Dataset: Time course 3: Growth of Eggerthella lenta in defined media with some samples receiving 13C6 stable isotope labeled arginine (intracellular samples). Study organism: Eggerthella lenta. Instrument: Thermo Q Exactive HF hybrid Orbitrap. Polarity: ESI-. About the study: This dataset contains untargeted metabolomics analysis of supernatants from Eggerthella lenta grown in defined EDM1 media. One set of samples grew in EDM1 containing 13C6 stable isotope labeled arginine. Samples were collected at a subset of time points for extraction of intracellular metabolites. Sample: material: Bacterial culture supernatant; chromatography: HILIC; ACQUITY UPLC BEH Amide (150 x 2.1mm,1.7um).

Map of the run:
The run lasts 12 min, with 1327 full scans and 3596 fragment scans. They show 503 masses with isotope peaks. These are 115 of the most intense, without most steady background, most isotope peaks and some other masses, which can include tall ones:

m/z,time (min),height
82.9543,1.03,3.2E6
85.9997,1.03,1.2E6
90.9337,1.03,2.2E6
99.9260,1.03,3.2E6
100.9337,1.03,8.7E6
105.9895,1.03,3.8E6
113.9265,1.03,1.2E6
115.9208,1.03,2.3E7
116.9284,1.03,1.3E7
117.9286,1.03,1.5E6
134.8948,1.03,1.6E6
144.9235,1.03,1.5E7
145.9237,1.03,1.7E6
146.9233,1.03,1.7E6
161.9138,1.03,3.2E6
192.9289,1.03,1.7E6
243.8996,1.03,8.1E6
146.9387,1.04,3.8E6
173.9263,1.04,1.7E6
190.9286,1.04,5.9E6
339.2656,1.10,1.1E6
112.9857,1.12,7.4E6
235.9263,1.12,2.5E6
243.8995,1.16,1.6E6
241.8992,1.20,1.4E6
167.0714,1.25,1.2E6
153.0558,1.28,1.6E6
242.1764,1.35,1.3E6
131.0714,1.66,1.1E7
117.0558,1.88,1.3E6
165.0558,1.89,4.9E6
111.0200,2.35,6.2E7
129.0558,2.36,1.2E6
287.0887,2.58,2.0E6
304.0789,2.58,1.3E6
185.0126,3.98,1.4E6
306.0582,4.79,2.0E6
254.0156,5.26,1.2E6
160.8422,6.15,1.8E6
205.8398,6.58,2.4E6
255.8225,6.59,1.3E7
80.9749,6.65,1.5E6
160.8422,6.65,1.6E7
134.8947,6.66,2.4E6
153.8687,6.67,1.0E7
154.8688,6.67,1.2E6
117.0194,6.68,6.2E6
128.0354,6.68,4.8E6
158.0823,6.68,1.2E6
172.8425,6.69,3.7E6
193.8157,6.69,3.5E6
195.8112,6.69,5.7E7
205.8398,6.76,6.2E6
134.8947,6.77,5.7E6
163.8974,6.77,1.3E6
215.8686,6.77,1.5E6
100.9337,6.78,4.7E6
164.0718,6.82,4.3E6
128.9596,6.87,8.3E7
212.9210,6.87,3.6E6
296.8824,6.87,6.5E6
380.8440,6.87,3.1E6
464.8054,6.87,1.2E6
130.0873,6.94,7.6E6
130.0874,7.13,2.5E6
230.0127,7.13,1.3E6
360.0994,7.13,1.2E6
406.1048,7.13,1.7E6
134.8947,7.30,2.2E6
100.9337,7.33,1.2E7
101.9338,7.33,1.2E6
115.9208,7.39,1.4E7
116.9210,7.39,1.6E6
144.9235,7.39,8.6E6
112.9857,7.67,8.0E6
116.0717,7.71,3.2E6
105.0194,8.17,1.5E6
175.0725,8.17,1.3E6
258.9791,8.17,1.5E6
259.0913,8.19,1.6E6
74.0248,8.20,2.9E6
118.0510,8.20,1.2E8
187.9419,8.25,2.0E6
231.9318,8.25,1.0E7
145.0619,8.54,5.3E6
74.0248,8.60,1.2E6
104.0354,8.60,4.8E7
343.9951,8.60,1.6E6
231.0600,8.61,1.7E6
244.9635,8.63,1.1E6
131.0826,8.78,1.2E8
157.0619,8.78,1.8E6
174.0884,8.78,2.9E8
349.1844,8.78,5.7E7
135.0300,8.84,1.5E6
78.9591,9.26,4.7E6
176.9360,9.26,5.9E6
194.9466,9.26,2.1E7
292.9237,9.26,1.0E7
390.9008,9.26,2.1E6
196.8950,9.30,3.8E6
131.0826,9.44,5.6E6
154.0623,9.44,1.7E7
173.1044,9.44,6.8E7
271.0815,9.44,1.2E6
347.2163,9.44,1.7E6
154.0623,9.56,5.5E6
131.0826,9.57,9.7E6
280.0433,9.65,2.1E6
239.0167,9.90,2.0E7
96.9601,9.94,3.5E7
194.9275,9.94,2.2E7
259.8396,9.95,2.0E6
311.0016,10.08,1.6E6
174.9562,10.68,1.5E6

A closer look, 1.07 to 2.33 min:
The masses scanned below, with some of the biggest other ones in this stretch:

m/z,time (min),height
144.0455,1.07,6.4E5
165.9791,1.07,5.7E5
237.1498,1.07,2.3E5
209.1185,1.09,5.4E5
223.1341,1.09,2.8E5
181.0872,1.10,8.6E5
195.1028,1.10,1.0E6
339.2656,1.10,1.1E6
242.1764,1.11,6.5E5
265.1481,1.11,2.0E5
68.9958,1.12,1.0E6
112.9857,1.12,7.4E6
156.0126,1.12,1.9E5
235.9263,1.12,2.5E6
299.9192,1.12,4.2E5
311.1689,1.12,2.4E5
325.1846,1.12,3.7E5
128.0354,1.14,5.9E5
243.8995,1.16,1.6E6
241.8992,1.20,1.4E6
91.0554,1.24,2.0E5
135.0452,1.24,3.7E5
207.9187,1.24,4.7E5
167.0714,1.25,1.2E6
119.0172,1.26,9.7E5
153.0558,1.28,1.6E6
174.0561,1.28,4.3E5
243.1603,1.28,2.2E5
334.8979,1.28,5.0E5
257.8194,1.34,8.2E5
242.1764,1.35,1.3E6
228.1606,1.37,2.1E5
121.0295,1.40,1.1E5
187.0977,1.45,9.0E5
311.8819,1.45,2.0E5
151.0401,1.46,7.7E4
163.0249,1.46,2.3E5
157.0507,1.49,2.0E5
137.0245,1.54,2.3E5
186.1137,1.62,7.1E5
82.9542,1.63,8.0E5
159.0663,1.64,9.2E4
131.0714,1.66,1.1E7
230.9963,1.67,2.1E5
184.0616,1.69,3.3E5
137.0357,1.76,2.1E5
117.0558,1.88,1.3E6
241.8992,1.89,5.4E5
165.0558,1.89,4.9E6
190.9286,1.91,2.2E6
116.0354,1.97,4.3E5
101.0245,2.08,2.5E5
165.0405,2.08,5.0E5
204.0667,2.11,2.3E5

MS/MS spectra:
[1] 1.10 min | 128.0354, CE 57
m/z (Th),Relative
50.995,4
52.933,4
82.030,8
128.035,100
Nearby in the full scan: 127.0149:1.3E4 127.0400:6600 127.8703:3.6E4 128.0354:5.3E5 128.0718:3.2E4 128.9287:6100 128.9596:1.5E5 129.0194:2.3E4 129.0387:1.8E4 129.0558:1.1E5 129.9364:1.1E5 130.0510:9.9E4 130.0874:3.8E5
The ion is C5H6NO3-.
Assigned peaks: 82.030 C4H4NO-; 128.035 C5H6NO3- (precursor)

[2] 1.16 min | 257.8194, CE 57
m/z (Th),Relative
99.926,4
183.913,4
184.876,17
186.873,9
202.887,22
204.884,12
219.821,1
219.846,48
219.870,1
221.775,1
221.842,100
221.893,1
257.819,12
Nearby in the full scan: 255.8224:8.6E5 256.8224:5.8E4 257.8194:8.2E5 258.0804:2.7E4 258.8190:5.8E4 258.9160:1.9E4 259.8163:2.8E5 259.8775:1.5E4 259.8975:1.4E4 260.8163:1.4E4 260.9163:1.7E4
Likely inorganic or metal-containing ion.

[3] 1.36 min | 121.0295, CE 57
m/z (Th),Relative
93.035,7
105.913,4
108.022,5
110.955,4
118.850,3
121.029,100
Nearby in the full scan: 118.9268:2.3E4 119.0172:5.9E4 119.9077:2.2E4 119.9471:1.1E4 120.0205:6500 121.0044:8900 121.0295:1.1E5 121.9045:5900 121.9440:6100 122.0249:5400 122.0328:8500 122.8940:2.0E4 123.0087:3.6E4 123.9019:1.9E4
C7H5O2-; most likely C7H6O2 as [M-H]-. No structure assigned.
Possible structures for C7H6O2 [M-H]- (probability): 0.41 2-Hydroxybenzaldehyde, O=Cc1ccccc1O; 0.04 3-Hydroxybenzaldehyde, O=Cc1cccc(O)c1; 0.55 something else
Assigned peaks: 93.035 C6H5O-; 108.022 C6H4O2-•; 121.029 C7H5O2- (precursor)

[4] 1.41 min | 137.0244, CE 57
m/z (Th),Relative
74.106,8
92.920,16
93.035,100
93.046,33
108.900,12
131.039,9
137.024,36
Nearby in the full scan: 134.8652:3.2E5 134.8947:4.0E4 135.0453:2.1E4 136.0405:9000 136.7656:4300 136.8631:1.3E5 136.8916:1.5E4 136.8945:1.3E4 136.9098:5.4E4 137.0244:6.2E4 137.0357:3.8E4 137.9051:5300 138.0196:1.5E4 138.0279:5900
The ion is C7H5O3-.
Assigned peaks: 93.035 C6H5O-; 137.024 C7H5O3- (precursor)

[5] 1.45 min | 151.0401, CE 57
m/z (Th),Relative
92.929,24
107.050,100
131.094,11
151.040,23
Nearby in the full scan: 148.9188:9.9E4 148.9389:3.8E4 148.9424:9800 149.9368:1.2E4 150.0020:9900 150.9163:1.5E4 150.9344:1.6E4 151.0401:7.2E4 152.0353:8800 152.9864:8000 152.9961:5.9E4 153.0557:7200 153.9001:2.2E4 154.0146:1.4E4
C8H7O3-; most likely C8H8O3 as [M-H]-. No structure assigned.
Possible structures for C8H8O3 [M-H]- (probability): 0.05 6-Methylsalicylic acid, Cc1cccc(O)c1C(=O)O; 0.04 3-Methylsalicylic acid, Cc1cccc(C(=O)O)c1O; 0.03 Mandelic acid, O=C(O)C(O)c1ccccc1; 0.88 something else
Assigned peaks: 107.050 C7H7O-; 151.040 C8H7O3- (precursor)

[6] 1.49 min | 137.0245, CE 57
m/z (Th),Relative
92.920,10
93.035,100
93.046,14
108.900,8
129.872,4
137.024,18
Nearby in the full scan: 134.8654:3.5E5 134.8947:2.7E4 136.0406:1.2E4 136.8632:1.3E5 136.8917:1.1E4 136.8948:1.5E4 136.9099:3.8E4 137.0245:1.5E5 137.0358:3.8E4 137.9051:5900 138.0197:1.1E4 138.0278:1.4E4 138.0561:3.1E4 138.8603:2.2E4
The ion is C7H5O3-.
Assigned peaks: 93.035 C6H5O-; 137.024 C7H5O3- (precursor)

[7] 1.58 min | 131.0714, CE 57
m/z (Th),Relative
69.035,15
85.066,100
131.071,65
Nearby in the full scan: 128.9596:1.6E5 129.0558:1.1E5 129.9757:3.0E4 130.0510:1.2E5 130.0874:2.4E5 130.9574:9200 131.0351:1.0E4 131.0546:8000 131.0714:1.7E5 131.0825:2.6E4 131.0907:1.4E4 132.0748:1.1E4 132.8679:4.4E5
The ion is C6H11O3-.
Assigned peaks: 69.035 C4H5O-; 85.066 C5H9O-; 131.071 C6H11O3- (precursor)

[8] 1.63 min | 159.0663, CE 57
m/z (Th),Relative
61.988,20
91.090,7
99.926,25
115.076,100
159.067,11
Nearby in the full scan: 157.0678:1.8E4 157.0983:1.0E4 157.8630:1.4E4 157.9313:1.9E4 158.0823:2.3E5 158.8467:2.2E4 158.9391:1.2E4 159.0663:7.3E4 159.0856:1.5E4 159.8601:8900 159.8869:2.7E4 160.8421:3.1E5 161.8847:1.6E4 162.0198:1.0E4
The ion is C7H11O4-.
Assigned peaks: 115.076 C6H11O2-; 159.067 C7H11O4- (precursor)

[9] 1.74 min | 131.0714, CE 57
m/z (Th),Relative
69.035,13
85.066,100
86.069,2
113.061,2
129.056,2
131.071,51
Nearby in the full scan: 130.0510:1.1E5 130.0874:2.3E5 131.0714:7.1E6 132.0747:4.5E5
The ion is C6H11O3-.
Assigned peaks: 69.035 C4H5O-; 85.066 C5H9O-; 131.071 C6H11O3- (precursor)

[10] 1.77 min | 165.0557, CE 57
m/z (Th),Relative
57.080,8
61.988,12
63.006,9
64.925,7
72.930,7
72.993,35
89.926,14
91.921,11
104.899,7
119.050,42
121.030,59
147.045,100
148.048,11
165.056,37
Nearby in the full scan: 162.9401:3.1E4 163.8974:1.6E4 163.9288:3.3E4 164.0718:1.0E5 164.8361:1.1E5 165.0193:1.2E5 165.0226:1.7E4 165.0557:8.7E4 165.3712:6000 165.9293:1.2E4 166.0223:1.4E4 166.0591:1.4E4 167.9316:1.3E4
The ion is C9H9O3-.
Assigned peaks: 72.993 C2HO3-; 119.050 C8H7O-; 121.030 C7H5O2-; 147.045 C9H7O2-; 165.056 C9H9O3- (precursor)

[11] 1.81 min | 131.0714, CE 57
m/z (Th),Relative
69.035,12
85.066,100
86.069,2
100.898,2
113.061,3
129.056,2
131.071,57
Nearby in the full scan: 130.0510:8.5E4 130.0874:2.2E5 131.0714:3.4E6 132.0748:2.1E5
The ion is C6H11O3-.
Assigned peaks: 69.035 C4H5O-; 85.066 C5H9O-; 131.071 C6H11O3- (precursor)

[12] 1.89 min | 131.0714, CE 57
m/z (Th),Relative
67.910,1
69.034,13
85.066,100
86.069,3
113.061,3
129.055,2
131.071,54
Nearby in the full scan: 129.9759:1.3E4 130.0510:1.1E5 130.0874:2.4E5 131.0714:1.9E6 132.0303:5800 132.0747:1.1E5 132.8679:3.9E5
The ion is C6H11O3-. Likely class: Fatty Acyls.
Assigned peaks: 69.034 C4H5O-; 85.066 C5H9O-; 131.071 C6H11O3- (precursor)

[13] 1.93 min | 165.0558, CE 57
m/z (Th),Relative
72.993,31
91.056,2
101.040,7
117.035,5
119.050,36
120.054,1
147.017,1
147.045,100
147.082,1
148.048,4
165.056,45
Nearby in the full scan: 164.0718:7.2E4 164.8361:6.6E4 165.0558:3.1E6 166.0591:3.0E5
[M-H]- of 3-phenyllactic acid (C9H10O3); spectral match. O=C(O)C(O)Cc1ccccc1.
Assigned peaks: 72.993 C2HO3-; 91.056 C7H7- from *Cc1ccccc1; 101.040 C8H5-; 117.035 C8H5O-; 119.050 C8H7O-; 147.045 C9H7O2-; 165.056 C9H9O3- (precursor)

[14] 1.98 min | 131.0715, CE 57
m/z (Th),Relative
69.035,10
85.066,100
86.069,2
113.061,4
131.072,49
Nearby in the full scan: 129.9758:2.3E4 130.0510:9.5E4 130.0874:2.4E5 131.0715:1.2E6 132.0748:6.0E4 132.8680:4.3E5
The ion is C6H11O3-.
Assigned peaks: 69.035 C4H5O-; 85.066 C5H9O-; 113.061 C6H9O2-; 131.072 C6H11O3- (precursor)

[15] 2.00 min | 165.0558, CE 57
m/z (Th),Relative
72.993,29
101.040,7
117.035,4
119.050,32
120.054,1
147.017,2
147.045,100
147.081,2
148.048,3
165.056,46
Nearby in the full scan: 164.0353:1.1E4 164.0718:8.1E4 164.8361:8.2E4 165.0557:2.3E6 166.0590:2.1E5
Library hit: 3-phenyllactic acid; C9H10O3; [M-H]-; O=C(O)C(O)Cc1ccccc1. Stereochemistry is not determined.
Assigned peaks: 72.993 C2HO3-; 119.050 C8H7O-; 147.045 C9H7O2-; 165.056 C9H9O3- (precursor)

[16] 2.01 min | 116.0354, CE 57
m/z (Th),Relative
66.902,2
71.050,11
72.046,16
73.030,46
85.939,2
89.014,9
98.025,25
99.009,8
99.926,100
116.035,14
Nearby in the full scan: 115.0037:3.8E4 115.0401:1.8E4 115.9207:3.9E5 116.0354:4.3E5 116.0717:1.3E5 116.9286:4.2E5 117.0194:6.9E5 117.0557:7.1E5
The ion is C4H6NO3-. The spectrum may be mixed.

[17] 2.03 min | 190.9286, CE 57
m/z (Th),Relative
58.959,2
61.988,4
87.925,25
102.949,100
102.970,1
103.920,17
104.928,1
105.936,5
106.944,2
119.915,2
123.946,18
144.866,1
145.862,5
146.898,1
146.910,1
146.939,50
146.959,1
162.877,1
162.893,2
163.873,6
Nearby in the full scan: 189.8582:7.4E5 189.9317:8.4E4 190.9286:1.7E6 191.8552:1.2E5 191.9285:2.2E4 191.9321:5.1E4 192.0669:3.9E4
Likely inorganic or metal-containing ion.

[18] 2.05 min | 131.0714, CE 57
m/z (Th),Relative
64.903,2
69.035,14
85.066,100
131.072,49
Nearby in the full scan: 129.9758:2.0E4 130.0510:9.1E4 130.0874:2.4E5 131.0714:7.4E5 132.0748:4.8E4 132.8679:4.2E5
The ion is C6H11O3-.
Assigned peaks: 69.035 C4H5O-; 85.066 C5H9O-; 131.072 C6H11O3- (precursor)

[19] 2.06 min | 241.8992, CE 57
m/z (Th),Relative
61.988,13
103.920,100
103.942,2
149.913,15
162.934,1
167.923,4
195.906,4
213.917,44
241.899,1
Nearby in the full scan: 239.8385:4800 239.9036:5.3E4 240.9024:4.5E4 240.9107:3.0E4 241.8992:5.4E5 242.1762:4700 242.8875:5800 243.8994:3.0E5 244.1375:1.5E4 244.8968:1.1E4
Likely inorganic or metal-containing ion.

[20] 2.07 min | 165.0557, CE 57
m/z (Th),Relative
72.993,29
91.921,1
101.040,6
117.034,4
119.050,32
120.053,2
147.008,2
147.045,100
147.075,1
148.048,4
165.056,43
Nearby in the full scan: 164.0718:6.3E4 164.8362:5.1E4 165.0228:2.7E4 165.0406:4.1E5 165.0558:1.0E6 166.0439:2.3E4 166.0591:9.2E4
C9H10O3, seen as [M-H]-. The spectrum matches 3-phenyllactic acid, O=C(O)C(O)Cc1ccccc1 (MSI level 2).
Assigned peaks: 72.993 C2HO3-; 119.050 C8H7O-; 147.045 C9H7O2-; 165.056 C9H9O3- (precursor)

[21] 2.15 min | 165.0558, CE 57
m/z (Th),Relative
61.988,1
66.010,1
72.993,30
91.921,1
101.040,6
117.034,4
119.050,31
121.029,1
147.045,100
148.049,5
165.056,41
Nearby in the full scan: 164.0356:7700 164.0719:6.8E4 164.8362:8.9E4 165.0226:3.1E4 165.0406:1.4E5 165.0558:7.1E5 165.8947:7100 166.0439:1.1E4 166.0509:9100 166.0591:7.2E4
The ion is C9H9O3-.
Assigned peaks: 72.993 C2HO3-; 101.040 C8H5-; 119.050 C8H7O-; 147.045 C9H7O2-; 165.056 C9H9O3- (precursor)

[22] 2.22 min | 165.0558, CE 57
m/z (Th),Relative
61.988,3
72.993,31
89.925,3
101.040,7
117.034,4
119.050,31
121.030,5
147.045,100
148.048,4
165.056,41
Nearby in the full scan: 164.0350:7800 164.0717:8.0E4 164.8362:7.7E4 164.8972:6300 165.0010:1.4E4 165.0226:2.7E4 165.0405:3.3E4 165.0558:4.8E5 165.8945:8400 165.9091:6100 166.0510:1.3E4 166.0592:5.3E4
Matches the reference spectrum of 3-phenyllactic acid. Formula C9H10O3, ion [M-H]-, structure O=C(O)C(O)Cc1ccccc1.
Assigned peaks: 72.993 C2HO3-; 101.040 C8H5-; 117.034 C8H5O-; 119.050 C8H7O-; 147.045 C9H7O2-; 165.056 C9H9O3- (precursor)

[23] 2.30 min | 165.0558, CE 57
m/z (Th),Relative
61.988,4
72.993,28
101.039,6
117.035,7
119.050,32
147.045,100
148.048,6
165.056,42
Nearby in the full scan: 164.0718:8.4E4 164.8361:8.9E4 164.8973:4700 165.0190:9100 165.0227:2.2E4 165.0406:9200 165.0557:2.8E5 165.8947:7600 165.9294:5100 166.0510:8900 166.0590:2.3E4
Neutral formula C9H10O3 ([M-H]-); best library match 3-phenyllactic acid, SMILES O=C(O)C(O)Cc1ccccc1.
Assigned peaks: 72.993 C2HO3-; 101.039 C8H5-; 117.035 C8H5O-; 119.050 C8H7O-; 147.045 C9H7O2-; 165.056 C9H9O3- (precursor)

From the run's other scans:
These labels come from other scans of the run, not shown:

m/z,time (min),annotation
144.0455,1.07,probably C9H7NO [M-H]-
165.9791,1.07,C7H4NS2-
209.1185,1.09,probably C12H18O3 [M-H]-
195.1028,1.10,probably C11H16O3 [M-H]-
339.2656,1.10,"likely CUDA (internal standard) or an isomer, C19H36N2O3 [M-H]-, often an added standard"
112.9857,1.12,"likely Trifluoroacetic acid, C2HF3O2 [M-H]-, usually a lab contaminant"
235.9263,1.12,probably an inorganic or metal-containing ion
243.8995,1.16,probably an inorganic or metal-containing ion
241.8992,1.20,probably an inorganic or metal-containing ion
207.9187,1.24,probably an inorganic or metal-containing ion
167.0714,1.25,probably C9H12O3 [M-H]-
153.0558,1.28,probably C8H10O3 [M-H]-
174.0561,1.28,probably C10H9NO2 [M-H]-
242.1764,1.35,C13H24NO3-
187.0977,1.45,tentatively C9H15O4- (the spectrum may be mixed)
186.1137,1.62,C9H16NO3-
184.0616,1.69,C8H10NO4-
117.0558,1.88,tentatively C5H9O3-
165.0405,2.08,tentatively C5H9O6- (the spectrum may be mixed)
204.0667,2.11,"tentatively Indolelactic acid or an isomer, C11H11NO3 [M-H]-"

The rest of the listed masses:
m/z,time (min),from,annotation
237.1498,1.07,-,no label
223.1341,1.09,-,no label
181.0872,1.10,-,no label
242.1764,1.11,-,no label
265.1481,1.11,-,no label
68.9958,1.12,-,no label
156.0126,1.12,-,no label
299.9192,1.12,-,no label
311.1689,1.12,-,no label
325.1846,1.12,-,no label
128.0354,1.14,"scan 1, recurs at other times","C5H6NO3- (perhaps background, or a peak's tail)"
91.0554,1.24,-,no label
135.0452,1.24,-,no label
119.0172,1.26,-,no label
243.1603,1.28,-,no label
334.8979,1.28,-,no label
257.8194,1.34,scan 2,probably an inorganic or metal-containing ion
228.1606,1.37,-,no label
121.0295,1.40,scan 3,probably C7H6O2 [M-H]-
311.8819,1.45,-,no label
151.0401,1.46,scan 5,probably C8H8O3 [M-H]-
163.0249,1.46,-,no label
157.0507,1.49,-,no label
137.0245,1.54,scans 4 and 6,C7H5O3-
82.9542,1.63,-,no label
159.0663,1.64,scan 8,C7H11O4-
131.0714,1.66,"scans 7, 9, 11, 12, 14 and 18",C6H11O3-
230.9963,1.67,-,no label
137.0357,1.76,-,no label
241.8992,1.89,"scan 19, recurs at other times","probably an inorganic or metal-containing ion (perhaps background, or a peak's tail)"
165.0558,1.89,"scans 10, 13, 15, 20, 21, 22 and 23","putatively 3-phenyllactic acid, C9H10O3 [M-H]-"
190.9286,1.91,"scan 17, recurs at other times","probably an inorganic or metal-containing ion (perhaps background, or a peak's tail)"
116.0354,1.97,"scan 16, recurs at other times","probably C4H6NO3- (the spectrum may be mixed) (perhaps background, or a peak's tail)"
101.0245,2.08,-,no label